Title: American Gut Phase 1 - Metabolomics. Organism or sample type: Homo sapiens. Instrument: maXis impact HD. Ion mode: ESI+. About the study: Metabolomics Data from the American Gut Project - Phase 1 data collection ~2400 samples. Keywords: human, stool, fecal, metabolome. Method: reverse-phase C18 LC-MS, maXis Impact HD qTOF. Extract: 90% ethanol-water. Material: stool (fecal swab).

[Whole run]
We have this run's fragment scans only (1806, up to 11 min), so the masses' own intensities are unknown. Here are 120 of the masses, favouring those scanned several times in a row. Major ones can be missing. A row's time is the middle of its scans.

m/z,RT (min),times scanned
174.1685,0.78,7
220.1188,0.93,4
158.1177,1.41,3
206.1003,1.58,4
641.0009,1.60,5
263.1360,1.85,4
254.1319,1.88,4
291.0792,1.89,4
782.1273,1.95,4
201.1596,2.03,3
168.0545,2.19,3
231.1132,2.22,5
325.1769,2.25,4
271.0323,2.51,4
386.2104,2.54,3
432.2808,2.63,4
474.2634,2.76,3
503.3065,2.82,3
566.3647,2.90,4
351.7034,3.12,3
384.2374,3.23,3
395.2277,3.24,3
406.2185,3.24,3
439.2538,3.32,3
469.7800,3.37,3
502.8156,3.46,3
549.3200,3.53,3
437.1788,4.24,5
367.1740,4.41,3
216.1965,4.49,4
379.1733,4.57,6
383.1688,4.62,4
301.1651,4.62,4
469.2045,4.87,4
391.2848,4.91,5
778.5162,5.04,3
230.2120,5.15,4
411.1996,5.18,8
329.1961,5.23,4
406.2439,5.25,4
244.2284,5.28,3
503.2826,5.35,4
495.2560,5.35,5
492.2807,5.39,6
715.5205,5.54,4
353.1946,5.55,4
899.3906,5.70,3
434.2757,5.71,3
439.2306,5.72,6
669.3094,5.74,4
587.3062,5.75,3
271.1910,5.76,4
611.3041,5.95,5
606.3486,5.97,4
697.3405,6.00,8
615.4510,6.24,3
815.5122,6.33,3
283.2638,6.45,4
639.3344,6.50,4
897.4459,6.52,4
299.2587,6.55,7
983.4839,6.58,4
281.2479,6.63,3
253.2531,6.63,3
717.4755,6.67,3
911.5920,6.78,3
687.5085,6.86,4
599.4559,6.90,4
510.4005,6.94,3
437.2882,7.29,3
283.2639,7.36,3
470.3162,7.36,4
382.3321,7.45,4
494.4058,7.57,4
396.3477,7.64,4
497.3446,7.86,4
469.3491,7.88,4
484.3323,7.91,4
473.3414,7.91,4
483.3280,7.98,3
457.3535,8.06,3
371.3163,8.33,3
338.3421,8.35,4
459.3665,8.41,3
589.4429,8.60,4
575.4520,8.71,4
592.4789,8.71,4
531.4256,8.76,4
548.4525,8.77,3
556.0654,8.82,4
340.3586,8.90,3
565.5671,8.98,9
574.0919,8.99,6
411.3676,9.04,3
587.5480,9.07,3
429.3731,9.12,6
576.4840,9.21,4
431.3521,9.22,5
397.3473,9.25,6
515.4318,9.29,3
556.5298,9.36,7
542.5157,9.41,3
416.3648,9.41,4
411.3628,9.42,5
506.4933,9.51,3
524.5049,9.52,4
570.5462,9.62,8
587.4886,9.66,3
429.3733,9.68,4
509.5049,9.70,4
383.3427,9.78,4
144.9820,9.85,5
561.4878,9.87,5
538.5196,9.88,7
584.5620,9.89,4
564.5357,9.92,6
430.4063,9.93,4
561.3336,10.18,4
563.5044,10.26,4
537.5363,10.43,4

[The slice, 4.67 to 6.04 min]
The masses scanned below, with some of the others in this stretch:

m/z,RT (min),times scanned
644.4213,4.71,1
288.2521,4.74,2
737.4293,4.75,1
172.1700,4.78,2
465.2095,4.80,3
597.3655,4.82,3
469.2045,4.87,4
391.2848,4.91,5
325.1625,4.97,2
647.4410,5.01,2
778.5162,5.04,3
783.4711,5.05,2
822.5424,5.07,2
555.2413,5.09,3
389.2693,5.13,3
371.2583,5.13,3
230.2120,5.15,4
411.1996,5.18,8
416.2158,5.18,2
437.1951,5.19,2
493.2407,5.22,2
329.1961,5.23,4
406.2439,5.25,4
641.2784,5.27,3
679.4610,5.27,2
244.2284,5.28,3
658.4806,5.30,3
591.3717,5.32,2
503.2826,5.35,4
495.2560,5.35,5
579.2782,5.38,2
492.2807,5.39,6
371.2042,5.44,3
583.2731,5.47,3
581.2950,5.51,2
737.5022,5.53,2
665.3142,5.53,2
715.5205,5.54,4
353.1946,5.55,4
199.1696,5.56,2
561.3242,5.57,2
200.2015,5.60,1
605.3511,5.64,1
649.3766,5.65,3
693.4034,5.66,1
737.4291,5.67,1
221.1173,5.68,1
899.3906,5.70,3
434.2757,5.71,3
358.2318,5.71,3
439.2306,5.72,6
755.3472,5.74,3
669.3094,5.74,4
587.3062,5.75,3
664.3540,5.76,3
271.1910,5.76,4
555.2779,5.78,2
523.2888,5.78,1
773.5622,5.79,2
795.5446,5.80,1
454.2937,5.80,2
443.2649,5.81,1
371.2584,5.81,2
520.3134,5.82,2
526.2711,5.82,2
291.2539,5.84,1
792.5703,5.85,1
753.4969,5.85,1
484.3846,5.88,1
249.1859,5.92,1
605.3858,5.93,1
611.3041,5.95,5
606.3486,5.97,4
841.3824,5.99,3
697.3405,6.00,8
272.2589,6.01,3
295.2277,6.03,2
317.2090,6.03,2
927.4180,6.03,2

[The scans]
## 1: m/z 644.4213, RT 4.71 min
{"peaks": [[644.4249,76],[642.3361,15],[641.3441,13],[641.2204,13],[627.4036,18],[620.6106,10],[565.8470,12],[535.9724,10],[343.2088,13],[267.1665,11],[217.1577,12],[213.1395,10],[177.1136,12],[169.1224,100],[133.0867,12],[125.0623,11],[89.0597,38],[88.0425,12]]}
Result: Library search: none. Formula: undetermined. Small ions: 133.0867 C6H13O3+, 89.0597 C4H9O2+. Often a marker: 89.0597 (polyethylene glycol unit); isomers are possible.

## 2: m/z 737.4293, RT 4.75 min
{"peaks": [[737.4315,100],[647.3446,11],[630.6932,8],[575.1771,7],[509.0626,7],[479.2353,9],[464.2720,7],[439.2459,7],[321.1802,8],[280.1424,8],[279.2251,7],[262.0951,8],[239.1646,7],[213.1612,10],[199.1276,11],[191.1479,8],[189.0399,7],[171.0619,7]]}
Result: Level 4: C42H53FN8O3 | [M+H]+.
Peaks: 189.0399 C8H5N4O2+; 213.1612 C11H21N2O2+; 239.1646 C14H23O3+; 262.0951 C11H12N5O3+; 279.2251 C9H27N8O2+; 280.1424 C15H16N6+•; 647.3446 C37H43N8O3+; 737.4315 precursor

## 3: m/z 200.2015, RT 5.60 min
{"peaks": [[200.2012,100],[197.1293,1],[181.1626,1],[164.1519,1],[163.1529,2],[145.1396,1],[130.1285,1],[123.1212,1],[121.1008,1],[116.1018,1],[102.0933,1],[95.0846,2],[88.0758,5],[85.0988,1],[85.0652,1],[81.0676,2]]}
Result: C12H26NO+; most likely C12H25NO as [M+H]+. No structure assigned.

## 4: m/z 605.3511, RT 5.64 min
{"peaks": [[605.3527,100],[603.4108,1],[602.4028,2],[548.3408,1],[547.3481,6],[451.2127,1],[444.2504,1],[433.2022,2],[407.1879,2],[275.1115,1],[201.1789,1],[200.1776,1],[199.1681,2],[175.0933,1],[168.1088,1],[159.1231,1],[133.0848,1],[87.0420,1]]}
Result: Tentatively CCCCCCCCCC(=O)OCCOCCOCCOCCOCCOCCOCCOCCOCC(=O)O (C28H54O12, [M+Na]+). This scan alone may not settle the call.
Chance of each structure for C28H54O12 [M+Na]+: CCCCCCCCCC(=O)OCCOCCOCCOCCOCCOCCOCCOCCOCC(=O)O: 69%; something else: 31%
Peaks: 407.1879 C16H32NaO10+; 433.2022 C18H34NaO10+; 451.2127 C18H36NaO11+; 605.3527 precursor

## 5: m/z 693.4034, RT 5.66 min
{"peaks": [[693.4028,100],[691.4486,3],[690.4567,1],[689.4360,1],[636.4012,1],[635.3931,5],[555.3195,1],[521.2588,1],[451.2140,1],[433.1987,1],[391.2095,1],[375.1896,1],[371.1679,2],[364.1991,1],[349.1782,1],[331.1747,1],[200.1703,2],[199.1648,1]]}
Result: Ion formula probably C32H62NaO14+. This ion alone may not settle the call.

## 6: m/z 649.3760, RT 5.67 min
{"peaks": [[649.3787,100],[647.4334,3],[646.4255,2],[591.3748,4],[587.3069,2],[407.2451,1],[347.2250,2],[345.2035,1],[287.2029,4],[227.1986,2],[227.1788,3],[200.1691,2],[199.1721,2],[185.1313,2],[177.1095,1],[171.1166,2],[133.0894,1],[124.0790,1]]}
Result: Ion formula probably C30H58NaO13+. This scan alone may not settle the call.

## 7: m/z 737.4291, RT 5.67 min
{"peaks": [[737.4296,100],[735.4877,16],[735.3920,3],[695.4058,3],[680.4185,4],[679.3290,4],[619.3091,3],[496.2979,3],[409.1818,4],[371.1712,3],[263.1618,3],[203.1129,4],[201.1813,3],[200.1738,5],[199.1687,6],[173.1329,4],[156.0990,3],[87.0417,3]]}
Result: Composition C34H66NaO15+; not identified further. This ion alone may not settle the call.

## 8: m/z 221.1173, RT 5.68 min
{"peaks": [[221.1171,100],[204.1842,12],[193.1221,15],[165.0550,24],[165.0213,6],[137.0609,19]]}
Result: C13H17O3+; most likely C13H16O3 as [M+H]+. No structure assigned.
Chance of each structure for C13H16O3 [M+H]+: 4,6-dihydroxy-2-methyl-3-(3-methylbut-2-enyl)benzaldehyde, CC(C)=CCc1c(O)cc(O)c(C=O)c1C: 11%; COC(=O)c1ccc(O)c(CC=C(C)C)c1: 5%; Terreprenphenol A, CC(C)=CCc1cc(C(=O)CO)ccc1O: 4%; something else: 80%
Peaks: 165.0550 C9H9O3+; 193.1221 C12H17O2+; 221.1171 precursor

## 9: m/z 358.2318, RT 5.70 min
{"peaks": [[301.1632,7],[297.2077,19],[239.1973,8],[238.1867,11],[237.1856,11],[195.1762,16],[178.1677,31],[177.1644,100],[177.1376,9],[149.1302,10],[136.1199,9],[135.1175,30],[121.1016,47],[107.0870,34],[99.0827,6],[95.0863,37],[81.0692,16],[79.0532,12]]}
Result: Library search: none. Formula: undetermined. Small ions: 135.1175 C10H15+, 121.1016 C9H13+, 95.0863 C7H11+, 81.0692 C6H9+.

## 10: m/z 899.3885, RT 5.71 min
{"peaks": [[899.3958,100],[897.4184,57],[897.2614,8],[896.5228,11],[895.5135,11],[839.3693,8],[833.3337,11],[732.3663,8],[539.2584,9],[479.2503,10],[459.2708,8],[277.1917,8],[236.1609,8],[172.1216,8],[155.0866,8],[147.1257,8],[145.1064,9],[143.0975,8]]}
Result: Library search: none. Formula: undetermined. Neutral losses: C2H4O2 to 839.3693. Small ions: 155.0866 C12H11+.

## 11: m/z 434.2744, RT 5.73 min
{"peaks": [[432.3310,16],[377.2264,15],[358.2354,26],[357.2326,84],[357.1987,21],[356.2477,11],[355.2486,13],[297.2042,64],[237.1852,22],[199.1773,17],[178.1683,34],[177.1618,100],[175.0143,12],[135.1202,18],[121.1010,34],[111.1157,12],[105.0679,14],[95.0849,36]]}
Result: Composition C21H40NO8+; not identified further. This scan alone may not settle the call.

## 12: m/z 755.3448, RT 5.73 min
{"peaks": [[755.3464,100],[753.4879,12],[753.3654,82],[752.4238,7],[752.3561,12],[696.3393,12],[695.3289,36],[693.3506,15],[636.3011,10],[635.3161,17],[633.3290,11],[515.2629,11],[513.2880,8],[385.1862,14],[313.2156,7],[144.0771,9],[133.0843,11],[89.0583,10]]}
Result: Ion formula probably C35H56NaO16+. This ion alone may not settle the call.

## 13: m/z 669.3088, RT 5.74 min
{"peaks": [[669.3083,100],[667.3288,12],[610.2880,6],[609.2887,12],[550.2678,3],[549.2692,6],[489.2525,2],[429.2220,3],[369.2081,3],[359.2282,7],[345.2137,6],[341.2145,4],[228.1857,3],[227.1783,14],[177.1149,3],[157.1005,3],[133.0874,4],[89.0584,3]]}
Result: Composition C31H50NaO14+; not identified further. This scan alone may not settle the call.

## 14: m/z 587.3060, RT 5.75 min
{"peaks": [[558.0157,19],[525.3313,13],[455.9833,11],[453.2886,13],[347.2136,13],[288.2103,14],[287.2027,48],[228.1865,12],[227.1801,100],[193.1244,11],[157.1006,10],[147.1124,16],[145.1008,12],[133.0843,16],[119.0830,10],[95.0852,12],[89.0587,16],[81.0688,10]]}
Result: Ion formula probably C29H47O12+. This scan alone may not settle the call.

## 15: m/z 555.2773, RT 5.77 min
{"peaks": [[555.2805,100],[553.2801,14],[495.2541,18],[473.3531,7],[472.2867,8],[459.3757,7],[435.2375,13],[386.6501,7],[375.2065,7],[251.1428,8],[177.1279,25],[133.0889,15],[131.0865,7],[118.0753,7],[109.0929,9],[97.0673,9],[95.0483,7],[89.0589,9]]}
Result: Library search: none. Formula: undetermined. Small ions: 131.0865 C10H11+, 89.0589 C4H9O2+. Often a marker: 89.0589 (polyethylene glycol unit); isomers are possible.

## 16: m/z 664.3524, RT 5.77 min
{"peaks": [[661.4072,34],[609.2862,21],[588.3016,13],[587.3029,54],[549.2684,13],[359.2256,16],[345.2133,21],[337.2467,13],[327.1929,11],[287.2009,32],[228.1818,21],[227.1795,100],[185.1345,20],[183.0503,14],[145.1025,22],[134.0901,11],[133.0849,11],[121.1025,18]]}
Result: Ion formula probably C31H54NO14+. This ion alone may not settle the call.

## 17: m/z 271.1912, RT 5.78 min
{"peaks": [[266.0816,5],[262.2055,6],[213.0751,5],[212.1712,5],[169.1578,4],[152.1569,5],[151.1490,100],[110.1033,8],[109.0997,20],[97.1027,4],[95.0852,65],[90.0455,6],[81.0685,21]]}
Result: C15H27O4+; most likely C15H26O4 as [M+H]+. No structure assigned. This scan alone may not settle the call.
Peaks: 95.0852 C7H11+; 151.1490 C11H19+; 169.1578 C11H21O+

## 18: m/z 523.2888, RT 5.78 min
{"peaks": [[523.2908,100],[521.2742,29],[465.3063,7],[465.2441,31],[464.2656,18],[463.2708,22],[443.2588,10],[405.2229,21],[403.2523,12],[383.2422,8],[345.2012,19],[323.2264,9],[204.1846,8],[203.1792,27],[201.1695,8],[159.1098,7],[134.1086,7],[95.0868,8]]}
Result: Ion formula probably C26H44NaO9+. This scan alone may not settle the call.

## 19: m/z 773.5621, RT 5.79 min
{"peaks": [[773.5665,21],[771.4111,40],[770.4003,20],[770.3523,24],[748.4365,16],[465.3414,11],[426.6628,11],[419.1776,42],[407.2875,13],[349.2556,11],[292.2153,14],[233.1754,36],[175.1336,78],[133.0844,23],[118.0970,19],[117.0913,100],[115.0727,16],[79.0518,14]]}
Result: Ion formula probably C39H81O14+.

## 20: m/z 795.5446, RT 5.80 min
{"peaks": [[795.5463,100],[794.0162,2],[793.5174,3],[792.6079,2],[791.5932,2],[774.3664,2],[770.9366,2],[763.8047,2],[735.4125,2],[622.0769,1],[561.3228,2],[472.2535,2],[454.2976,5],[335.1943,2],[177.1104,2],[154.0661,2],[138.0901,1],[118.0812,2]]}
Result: Ion formula probably C39H80NaO14+. This ion alone may not settle the call.

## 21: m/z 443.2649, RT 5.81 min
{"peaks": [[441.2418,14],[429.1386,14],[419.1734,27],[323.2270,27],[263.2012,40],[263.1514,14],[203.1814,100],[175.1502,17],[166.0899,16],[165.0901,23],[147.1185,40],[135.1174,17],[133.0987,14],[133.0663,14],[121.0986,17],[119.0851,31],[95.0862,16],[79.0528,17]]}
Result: Ion formula probably C23H39O8+.

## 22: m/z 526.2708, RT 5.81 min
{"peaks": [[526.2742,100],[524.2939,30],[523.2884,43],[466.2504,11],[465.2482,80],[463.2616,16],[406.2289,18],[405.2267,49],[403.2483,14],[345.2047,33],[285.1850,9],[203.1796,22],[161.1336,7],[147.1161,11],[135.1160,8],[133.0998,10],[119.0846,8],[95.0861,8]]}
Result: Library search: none. Formula: undetermined. Small ions: 161.1336 C12H17+, 147.1161 C11H15+, 95.0861 C7H11+.

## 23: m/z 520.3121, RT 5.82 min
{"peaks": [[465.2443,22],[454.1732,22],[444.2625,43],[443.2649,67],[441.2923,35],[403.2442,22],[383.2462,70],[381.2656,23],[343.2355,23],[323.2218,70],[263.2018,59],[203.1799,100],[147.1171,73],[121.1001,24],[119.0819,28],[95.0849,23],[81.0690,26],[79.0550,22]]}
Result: Composition C25H46NO10+; not identified further. This scan alone may not settle the call.
Peaks: 79.0550 C6H7+; 81.0690 C6H9+; 95.0849 C7H11+; 147.1171 C11H15+; 203.1799 C15H23+; 263.2018 C17H27O2+; 323.2218 C19H31O4+; 381.2656 C22H37O5+; 383.2462 C24H33NO3+•; 443.2649 C23H39O8+

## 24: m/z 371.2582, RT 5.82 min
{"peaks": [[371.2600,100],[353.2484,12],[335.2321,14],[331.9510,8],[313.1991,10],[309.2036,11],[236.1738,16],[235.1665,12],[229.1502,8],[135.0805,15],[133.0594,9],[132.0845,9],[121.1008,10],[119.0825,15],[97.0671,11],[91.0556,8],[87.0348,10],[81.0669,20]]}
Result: Composition C24H35O3+; not identified further.

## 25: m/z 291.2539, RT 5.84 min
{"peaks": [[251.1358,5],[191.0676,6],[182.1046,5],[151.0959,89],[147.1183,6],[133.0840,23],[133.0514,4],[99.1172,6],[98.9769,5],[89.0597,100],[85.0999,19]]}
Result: C16H35O4+; most likely C16H34O4 as [M+H]+. No structure assigned. Likely class: Organooxygen compounds. This scan alone may not settle the call.
Chance of each structure for C16H34O4 [M+H]+: 2-[2-(2-decoxyethoxy)ethoxy]ethanol, CCCCCCCCCCOCCOCCOCCO: 44%; 2-[2-(2-decan-2-yloxyethoxy)ethoxy]ethanol, CCCCCCCCC(C)OCCOCCOCCO: 13%; 2-[2-(2-decan-3-yloxyethoxy)ethoxy]ethanol, CCCCCCCC(CC)OCCOCCOCCO: 4%; something else: 39%
Peaks: 99.1172 C7H15+; 151.0959 C6H15O4+

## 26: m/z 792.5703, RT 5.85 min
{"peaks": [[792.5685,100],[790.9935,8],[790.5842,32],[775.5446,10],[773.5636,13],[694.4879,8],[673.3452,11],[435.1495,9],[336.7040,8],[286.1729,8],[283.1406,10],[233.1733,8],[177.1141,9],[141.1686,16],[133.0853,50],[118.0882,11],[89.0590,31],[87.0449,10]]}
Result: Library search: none. Formula: undetermined. Neutral losses: NH3 to 775.5446. Small ions: 89.0590 C4H9O2+, 87.0449 C4H7O2+. Often a marker: 89.0590 (polyethylene glycol unit); isomers are possible.

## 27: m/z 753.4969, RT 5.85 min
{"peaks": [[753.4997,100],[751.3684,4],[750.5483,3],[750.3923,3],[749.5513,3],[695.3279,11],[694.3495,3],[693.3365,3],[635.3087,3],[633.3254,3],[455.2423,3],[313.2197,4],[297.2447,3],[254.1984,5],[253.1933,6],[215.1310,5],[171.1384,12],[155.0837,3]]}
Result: Ion formula probably C36H74NaO14+. This ion alone may not settle the call.

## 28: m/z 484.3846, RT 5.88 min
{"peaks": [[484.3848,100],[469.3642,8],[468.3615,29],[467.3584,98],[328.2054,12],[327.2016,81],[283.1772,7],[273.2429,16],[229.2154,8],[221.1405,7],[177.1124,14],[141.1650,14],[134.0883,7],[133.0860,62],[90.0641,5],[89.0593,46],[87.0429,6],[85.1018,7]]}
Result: [M+NH4]+ of C24H50O8; a weak lead is CCCCCCCCCCOCCOCCOCCOCCOCCOCCOCCO or something close to it. Likely class: Organooxygen compounds.
Peaks: 85.1018 C6H13+; 89.0593 C4H9O2+; 133.0860 C6H13O3+; 177.1124 C8H17O4+; 229.2154 C14H29O2+; 327.2016 C14H31O8+; 467.3584 C24H51O8+; 484.3848 precursor

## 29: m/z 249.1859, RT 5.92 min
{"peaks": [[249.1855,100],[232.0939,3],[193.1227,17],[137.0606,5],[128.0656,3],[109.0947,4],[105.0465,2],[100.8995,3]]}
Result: Ion formula probably C16H25O2+. This scan alone may not settle the call.
Chance of each structure for C16H24O2 [M+H]+: 3',5'-Bis(tert-butyl)-4'-hydroxyacetophenone, CC(=O)c1cc(C(C)(C)C)c(O)c(C(C)(C)C)c1: 13%; 2-(3-methylbut-2-enyl)-4-pentylbenzene-1,3-diol, CCCCCc1ccc(O)c(CC=C(C)C)c1O: 4%; 5-tert-butyl-2,2,7-trimethyl-3,4-dihydrochromen-6-ol, Cc1cc2c(c(C(C)(C)C)c1O)CCC(C)(C)O2: 3%; something else: 80%
Peaks: 137.0606 C8H9O2+; 193.1227 C12H17O2+; 249.1855 precursor

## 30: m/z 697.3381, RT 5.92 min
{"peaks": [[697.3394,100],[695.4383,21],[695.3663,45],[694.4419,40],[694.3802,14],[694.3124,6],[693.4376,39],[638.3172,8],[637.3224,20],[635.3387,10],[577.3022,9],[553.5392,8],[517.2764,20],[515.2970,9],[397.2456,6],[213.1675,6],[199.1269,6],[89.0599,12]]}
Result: Ion formula probably C33H54NaO14+. This scan alone may not settle the call.

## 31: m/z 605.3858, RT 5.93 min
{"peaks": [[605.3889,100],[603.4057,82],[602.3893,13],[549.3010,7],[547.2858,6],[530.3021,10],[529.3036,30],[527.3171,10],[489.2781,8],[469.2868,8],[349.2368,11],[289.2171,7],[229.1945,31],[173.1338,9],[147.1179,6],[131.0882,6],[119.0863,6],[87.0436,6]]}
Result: Composition C29H58NaO11+; not identified further. This ion alone may not settle the call.

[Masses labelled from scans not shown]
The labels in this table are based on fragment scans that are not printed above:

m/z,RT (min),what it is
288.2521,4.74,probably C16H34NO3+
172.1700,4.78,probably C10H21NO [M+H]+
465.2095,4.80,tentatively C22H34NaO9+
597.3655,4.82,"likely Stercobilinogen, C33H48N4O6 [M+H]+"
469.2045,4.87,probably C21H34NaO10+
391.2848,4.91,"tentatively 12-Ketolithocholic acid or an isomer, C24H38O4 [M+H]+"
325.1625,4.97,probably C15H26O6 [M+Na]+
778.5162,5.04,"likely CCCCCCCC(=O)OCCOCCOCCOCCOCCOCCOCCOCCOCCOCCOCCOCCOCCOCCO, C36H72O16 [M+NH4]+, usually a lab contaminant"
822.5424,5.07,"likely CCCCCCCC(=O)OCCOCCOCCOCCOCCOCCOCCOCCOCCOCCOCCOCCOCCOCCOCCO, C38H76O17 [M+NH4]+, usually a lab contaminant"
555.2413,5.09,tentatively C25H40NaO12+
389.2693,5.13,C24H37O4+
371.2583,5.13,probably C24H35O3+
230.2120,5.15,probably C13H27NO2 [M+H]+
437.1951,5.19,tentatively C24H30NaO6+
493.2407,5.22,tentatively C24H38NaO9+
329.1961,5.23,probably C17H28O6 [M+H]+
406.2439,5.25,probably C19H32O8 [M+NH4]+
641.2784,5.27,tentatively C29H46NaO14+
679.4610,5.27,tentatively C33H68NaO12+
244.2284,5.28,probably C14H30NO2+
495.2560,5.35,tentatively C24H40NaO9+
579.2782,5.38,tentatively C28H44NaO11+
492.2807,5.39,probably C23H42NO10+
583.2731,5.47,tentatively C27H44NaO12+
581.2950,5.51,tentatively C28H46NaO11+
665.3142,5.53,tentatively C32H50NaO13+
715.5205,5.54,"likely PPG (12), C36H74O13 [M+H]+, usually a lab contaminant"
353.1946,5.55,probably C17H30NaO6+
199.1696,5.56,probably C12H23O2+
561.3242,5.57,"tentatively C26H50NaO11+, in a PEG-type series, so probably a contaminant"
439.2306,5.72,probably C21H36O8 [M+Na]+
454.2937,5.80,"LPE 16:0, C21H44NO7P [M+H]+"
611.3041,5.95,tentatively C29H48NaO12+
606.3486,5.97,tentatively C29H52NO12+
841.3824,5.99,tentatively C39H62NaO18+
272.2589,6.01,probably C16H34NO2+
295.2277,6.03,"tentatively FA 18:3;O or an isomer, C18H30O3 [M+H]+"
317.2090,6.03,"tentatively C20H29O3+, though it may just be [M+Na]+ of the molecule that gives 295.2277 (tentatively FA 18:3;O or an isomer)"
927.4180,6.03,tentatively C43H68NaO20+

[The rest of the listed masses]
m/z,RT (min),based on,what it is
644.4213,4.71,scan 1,unknown
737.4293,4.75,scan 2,probably C42H53FN8O3 [M+H]+
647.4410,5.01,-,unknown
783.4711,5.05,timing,"probably [M+Na]+ of the molecule that gives 778.5162 (C36H72O16), usually a lab contaminant"
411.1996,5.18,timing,probably [M+Na]+ of the molecule that gives 406.2439 (C19H32O8)
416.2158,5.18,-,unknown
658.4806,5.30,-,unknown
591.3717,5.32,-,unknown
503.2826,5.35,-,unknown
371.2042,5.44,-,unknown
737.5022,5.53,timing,"probably [M+Na]+ of the molecule that gives 715.5205 (likely PPG (12)), usually a lab contaminant"
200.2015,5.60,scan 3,probably C12H25NO [M+H]+
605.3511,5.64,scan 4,"tentatively CCCCCCCCCC(=O)OCCOCCOCCOCCOCCOCCOCCOCCOCC(=O)O, C28H54O12 [M+Na]+, usually a lab contaminant"
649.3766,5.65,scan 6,"tentatively C30H58NaO13+, in a PEG-type series, so probably a contaminant"
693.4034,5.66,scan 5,"tentatively C32H62NaO14+, in a PEG-type series, so probably a contaminant"
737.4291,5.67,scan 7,"probably C34H66NaO15+, in a PEG-type series, so probably a contaminant"
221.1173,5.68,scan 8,probably C13H16O3 [M+H]+
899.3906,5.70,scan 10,unknown
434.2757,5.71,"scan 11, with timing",probably [M+NH4]+ of the molecule that gives 439.2306 (C21H36O8)
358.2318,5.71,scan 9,unknown
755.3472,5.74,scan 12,tentatively C35H56NaO16+
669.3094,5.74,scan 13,probably C31H50NaO14+
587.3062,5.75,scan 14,tentatively C29H47O12+
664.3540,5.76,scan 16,tentatively C31H54NO14+
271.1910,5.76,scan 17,probably C15H26O4 [M+H]+
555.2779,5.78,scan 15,unknown
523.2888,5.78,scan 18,tentatively C26H44NaO9+
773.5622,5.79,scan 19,tentatively C39H81O14+
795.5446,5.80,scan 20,tentatively C39H80NaO14+
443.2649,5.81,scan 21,tentatively C23H39O8+
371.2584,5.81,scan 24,probably C24H35O3+
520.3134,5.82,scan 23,probably C25H46NO10+
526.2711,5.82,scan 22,unknown
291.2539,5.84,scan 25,probably C16H34O4 [M+H]+
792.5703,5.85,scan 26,unknown
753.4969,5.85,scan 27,tentatively C36H74NaO14+
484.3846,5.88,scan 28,"tentatively CCCCCCCCCCOCCOCCOCCOCCOCCOCCOCCO or an isomer, C24H50O8 [M+NH4]+, usually a lab contaminant"
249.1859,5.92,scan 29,tentatively C16H25O2+
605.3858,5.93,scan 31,probably C29H58NaO11+
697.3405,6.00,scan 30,tentatively C33H54NaO14+

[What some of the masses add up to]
- At 5.04 min, 2 masses probably come from one molecule, likely CCCCCCCC(=O)OCCOCCOCCOCCOCCOCCOCCOCCOCCOCCOCCOCCOCCOCCO (C36H72O16), usually a lab contaminant: 778.5162 [M+NH4]+ and 783.4711 [M+Na]+.
- At 5.25 min, 2 masses probably come from one molecule, C19H32O8: 406.2439 [M+NH4]+ and 411.1996 [M+Na]+.
- At 5.54 min, 2 masses probably come from one molecule, likely PPG (12) (C36H74O13), usually a lab contaminant: 715.5205 [M+H]+ and 737.5022 [M+Na]+.
- At 5.72 min, 2 masses probably come from one molecule, C21H36O8: 439.2306 [M+Na]+ and 434.2757 [M+NH4]+.